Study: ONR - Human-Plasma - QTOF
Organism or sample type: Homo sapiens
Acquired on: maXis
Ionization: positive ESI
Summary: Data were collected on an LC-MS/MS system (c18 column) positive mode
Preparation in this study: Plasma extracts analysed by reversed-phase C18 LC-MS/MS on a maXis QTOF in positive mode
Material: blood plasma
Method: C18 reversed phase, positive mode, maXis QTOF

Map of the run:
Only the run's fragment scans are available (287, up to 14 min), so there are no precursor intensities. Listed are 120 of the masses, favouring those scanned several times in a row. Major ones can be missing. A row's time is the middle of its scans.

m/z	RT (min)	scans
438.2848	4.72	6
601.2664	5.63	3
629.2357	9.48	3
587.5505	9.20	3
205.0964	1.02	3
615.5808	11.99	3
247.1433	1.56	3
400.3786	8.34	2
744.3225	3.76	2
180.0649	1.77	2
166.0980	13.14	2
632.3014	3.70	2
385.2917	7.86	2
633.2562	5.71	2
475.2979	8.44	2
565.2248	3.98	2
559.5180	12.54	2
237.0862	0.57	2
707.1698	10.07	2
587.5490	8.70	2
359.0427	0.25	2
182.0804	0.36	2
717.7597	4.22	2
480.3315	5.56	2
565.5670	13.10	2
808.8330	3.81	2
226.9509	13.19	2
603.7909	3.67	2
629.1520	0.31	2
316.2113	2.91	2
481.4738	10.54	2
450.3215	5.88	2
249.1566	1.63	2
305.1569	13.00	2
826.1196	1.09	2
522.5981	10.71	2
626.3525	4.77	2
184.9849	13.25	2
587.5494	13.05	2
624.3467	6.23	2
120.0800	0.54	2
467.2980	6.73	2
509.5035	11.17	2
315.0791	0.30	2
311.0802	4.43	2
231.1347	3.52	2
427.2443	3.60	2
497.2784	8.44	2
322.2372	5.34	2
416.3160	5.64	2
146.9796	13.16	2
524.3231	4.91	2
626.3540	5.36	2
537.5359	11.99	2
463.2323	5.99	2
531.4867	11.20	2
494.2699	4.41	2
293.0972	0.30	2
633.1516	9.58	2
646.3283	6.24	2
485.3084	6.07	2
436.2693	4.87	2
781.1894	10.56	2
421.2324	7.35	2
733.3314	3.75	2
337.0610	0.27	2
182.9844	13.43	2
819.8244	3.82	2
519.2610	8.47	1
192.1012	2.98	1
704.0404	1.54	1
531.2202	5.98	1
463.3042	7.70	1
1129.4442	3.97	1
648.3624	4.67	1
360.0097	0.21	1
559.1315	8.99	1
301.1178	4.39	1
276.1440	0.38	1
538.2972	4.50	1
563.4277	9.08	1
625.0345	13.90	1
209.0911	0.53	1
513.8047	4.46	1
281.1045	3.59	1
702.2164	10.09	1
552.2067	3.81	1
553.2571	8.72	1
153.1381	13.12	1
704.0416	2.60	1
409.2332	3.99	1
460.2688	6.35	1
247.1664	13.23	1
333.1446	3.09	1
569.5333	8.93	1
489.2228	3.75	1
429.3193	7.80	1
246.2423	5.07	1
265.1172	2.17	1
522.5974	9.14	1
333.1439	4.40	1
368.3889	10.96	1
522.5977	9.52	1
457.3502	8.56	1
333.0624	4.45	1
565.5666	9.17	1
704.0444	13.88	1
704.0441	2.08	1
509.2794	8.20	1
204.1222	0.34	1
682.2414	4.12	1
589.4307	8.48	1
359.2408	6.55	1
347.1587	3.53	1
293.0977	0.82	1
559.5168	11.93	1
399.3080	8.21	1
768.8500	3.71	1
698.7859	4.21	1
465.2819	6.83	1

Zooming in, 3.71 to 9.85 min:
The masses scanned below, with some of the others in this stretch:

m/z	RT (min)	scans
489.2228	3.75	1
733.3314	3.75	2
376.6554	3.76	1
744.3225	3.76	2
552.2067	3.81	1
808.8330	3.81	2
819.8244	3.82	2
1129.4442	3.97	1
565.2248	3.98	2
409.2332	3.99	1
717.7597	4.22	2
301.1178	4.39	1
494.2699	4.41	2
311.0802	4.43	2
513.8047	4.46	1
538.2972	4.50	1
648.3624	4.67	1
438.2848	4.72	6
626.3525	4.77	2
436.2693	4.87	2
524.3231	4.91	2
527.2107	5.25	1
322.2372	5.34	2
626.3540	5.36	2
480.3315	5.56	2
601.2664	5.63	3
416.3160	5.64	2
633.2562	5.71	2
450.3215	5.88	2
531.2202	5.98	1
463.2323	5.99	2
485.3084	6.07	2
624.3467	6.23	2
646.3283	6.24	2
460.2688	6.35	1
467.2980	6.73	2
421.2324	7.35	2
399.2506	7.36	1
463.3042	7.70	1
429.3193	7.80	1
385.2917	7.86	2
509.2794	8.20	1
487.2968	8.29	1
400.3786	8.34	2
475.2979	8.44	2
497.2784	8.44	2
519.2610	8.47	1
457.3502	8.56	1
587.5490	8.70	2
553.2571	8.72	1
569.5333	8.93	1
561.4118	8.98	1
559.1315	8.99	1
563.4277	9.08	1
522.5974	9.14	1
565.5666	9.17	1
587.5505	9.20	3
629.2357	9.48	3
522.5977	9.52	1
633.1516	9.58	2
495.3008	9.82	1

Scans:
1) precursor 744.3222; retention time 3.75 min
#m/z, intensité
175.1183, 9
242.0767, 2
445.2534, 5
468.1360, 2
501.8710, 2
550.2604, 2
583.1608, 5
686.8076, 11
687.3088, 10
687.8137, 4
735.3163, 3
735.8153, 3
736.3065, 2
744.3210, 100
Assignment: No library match. Formula: undetermined.

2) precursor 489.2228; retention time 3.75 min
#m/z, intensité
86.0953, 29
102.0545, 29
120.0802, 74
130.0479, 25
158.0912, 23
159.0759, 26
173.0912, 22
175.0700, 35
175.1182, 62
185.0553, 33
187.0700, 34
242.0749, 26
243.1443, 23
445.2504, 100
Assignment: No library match. Formula: undetermined. Fragments with one fitting formula: 120.0802 C8H10N+, 102.0545 C4H8NO2+, 86.0953 C5H12N+. Commonly read as 120.0802 (phenylalanine immonium), 86.0953 (leucine or isoleucine immonium), though other structures fit.

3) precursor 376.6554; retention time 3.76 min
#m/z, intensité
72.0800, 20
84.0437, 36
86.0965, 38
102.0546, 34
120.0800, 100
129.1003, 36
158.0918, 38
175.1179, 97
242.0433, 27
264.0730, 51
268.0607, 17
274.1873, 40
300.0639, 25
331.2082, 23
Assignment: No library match. Formula: undetermined. Fragments with one fitting formula: 120.0800 C8H10N+, 102.0546 C4H8NO2+, 86.0965 C5H12N+, 84.0437 C4H6NO+, 72.0800 C4H10N+. Commonly read as 120.0800 (phenylalanine immonium), 86.0965 (leucine or isoleucine immonium), 84.0437 (glutamate or glutamine fragment), though other structures fit.

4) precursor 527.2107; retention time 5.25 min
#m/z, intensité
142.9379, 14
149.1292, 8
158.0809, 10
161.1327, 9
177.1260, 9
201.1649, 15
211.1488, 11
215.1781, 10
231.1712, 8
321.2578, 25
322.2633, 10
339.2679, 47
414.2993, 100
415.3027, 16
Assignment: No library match. Formula: undetermined.

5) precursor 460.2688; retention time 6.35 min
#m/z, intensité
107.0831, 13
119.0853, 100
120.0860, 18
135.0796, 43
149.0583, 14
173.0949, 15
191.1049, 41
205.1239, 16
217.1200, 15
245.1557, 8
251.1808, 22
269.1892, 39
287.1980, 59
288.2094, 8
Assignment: Best ion formula, uncertain: C26H38NO6+.
Peak assignments: 287.1980 C19H27O2+; 269.1892 C19H25O+; 217.1200 C14H17O2+; 191.1049 C12H15O2+; 173.0949 C12H13O+; 149.0583 C9H9O2+; 135.0796 C9H11O+; 119.0853 C9H11+

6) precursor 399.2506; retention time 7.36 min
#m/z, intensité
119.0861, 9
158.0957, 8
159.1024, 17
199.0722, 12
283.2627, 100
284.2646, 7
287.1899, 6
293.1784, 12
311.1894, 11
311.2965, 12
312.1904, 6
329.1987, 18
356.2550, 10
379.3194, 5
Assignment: Best ion formula, uncertain: C18H40O7P+. Some main peaks are unassigned, so the spectrum may be mixed.

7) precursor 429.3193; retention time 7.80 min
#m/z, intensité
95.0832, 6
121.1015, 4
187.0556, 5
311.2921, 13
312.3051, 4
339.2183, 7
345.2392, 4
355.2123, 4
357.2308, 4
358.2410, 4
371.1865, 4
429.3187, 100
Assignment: Best ion formula, uncertain: C24H45O6+.

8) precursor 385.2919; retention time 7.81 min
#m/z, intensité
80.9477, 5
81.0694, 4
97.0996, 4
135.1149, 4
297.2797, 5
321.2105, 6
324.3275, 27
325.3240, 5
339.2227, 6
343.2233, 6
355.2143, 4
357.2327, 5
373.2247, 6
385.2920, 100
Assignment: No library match. Formula: undetermined. Fragments with one fitting formula: 97.0996 C7H13+, 81.0694 C6H9+.

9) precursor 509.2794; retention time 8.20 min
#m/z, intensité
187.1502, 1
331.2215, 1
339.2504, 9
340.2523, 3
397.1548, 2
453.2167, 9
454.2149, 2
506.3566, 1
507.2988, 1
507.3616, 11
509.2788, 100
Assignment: Best ion formula, uncertain: C29H43NaO4P+. This ion alone may not settle the call.

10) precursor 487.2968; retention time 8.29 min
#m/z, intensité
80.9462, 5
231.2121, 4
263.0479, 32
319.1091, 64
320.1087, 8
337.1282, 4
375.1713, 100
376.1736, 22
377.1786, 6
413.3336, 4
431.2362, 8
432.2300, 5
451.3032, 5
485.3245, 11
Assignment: [M+H]+ of C29H43O4P; best candidate, uncertain: CC(C)(C)c1cc2c(c(C(C)(C)C)c1)OP(=O)(O)Oc1c(cc(C(C)(C)C)cc1C(C)(C)C)C2.
Peak assignments: 375.1713 C21H28O4P+; 319.1091 C17H20O4P+
Possible structures for C29H43O4P [M+H]+ (probability): 0.57 CC(C)(C)c1cc2c(c(C(C)(C)C)c1)OP(=O)(O)Oc1c(cc(C(C)(C)C)cc1C(C)(C)C)C2; 0.43 something else

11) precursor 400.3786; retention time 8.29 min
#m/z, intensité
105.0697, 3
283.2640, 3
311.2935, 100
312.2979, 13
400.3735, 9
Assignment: Best ion formula, uncertain: C24H50NO3+.
Peak assignments: 400.3735 precursor; 311.2935 C20H39O2+ loss of C4H11NO
Possible structures for C24H50NO3 [M]+ (probability): 0.45 2-hydroxyethyl-dimethyl-(2-octadecanoyloxyethyl)azanium, CCCCCCCCCCCCCCCCCC(=O)OCC[N+](C)(C)CCO; 0.55 something else

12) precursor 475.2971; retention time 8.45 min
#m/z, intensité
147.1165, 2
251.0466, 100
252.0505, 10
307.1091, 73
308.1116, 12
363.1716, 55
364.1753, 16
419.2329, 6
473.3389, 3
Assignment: Likely formula C28H43O4P ([M+H]+, ion C28H44O4P+).

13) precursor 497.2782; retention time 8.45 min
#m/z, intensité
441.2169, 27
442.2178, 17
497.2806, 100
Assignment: Appears at about the same time as scan 12, and together they fit one molecule, C28H43O4P, as [M+H]+ there and [M+Na]+ here. Without that clue: Best ion formula, uncertain: C32H37N2O3+. This scan alone may not settle the call.
Peak assignments: 497.2806 precursor; 441.2169 C28H29N2O3+ loss of C4H8

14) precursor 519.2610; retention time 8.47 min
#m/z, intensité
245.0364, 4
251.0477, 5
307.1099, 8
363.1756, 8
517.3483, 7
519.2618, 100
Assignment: Elutes with scan 12, and the two masses fit one molecule, C28H43O4P, as [M+H]+ there and [M+2Na-H]+ here. From this scan alone: Best ion formula, uncertain: C32H36N2NaO3+. This ion alone may not settle the call.
Peak assignments: 519.2618 precursor; 307.1099 C23H15O+

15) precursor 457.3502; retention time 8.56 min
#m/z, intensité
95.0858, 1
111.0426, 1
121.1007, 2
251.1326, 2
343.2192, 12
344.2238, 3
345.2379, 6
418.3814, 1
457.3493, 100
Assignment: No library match. Formula: undetermined. Fragments with one fitting formula: 121.1007 C9H13+, 95.0858 C7H11+.

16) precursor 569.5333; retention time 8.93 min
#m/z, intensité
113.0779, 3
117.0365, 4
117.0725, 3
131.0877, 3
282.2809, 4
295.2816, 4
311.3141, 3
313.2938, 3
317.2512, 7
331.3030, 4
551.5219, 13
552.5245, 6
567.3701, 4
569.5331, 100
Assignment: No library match. Formula: undetermined. Precursor loses H2O to 551.5219.

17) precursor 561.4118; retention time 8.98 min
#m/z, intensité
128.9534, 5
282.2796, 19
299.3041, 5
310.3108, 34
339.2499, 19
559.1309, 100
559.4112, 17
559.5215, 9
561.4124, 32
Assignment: Best ion formula, uncertain: C34H57O6+. This scan alone may not settle the call.

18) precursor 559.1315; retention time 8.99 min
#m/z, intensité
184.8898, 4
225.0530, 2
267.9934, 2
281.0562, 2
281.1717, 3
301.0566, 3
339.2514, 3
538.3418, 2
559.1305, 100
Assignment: Likely siloxane background ion. This scan alone may not settle the call.

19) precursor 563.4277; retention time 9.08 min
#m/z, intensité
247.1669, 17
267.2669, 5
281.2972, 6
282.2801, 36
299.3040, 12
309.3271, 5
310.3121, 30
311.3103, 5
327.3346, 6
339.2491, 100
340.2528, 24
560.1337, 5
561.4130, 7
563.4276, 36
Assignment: Likely formula C32H60O6 ([M+Na]+, ion C32H60NaO6+). This scan alone may not settle the call.
Peak assignments: 563.4276 precursor; 267.2669 C18H35O+

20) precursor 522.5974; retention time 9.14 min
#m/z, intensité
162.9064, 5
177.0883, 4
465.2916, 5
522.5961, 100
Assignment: Best ion formula, uncertain: C36H76N+.

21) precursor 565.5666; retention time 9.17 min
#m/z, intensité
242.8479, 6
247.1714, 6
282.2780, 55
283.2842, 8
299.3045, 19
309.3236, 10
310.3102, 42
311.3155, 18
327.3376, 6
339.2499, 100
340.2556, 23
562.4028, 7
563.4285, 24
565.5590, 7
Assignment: Composition C36H73N2O2+; not identified further.

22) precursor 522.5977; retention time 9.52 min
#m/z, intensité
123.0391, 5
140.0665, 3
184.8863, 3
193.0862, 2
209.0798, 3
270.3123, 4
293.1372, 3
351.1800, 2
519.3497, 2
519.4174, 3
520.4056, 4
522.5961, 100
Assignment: Best ion formula, uncertain: C36H76N+. This scan alone may not settle the call.

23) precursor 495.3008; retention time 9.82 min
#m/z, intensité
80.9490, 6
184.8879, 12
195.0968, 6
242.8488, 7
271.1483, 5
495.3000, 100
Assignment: Best ion formula, uncertain: C33H39N2O2+. This scan alone may not settle the call.

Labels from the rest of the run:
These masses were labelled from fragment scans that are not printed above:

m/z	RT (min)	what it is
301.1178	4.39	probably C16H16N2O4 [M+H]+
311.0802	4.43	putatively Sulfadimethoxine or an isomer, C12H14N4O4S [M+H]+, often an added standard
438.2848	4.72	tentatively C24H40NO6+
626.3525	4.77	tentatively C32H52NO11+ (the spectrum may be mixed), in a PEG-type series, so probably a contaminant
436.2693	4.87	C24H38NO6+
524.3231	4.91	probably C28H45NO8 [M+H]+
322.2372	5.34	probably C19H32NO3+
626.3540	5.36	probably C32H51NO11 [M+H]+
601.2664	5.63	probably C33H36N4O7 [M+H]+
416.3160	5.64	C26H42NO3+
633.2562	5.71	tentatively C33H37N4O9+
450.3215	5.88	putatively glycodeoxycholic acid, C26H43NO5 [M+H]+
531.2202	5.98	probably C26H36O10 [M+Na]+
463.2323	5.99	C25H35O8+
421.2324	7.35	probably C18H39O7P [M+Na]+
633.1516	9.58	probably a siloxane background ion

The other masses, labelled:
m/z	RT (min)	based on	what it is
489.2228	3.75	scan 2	unknown
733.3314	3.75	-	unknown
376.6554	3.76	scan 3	unknown
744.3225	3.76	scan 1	unknown
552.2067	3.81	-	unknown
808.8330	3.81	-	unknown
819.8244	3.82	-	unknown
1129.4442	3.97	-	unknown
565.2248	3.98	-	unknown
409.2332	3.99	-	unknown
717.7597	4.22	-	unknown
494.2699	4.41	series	likely an ethoxylated polymer, one of a series with steps of C2H4O
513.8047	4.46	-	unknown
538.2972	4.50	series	likely an ethoxylated polymer, one of a series with steps of C2H4O
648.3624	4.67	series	likely an ethoxylated polymer, one of a series with steps of C2H4O
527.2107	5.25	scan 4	unknown
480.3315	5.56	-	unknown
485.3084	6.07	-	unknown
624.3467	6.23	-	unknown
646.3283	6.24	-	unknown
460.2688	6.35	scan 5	tentatively C26H38NO6+
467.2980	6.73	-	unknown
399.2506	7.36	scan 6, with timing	probably [M+H]+ of the molecule that gives 421.2324 (C18H39O7P)
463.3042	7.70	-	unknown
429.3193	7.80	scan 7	tentatively C24H45O6+
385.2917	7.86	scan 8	unknown
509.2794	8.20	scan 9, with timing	probably [M+Na]+ of the molecule that gives 487.2968 (C29H43O4P), usually a lab contaminant
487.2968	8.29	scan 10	tentatively CC(C)(C)c1cc2c(c(C(C)(C)C)c1)OP(=O)(O)Oc1c(cc(C(C)(C)C)cc1C(C)(C)C)C2, C29H43O4P [M+H]+, usually a lab contaminant
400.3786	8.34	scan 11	tentatively C24H50NO3+
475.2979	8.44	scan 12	probably C28H43O4P [M+H]+
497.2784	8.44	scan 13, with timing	tentatively C32H37N2O3+, though it may just be [M+Na]+ of the molecule that gives 475.2979 (C28H43O4P)
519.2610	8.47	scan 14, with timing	tentatively C32H36N2NaO3+, though it may just be [M+2Na-H]+ of the molecule that gives 475.2979 (C28H43O4P)
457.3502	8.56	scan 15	unknown
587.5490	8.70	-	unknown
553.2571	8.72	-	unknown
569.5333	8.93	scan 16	unknown
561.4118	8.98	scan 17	tentatively C34H57O6+
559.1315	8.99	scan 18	probably a siloxane background ion
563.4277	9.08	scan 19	probably C32H60O6 [M+Na]+
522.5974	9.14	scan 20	tentatively C36H76N+
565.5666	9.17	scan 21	probably C36H73N2O2+
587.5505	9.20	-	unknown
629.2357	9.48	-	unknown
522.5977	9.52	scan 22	tentatively C36H76N+
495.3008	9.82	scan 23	tentatively C33H39N2O2+

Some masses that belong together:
- At 7.35 min, 2 masses probably come from one molecule, C18H39O7P: 421.2324 [M+Na]+ and 399.2506 [M+H]+.
- At 8.29 min, 2 masses probably come from one molecule, tentatively CC(C)(C)c1cc2c(c(C(C)(C)C)c1)OP(=O)(O)Oc1c(cc(C(C)(C)C)cc1C(C)(C)C)C2 (C29H43O4P), usually a lab contaminant: 487.2968 [M+H]+ and 509.2794 [M+Na]+.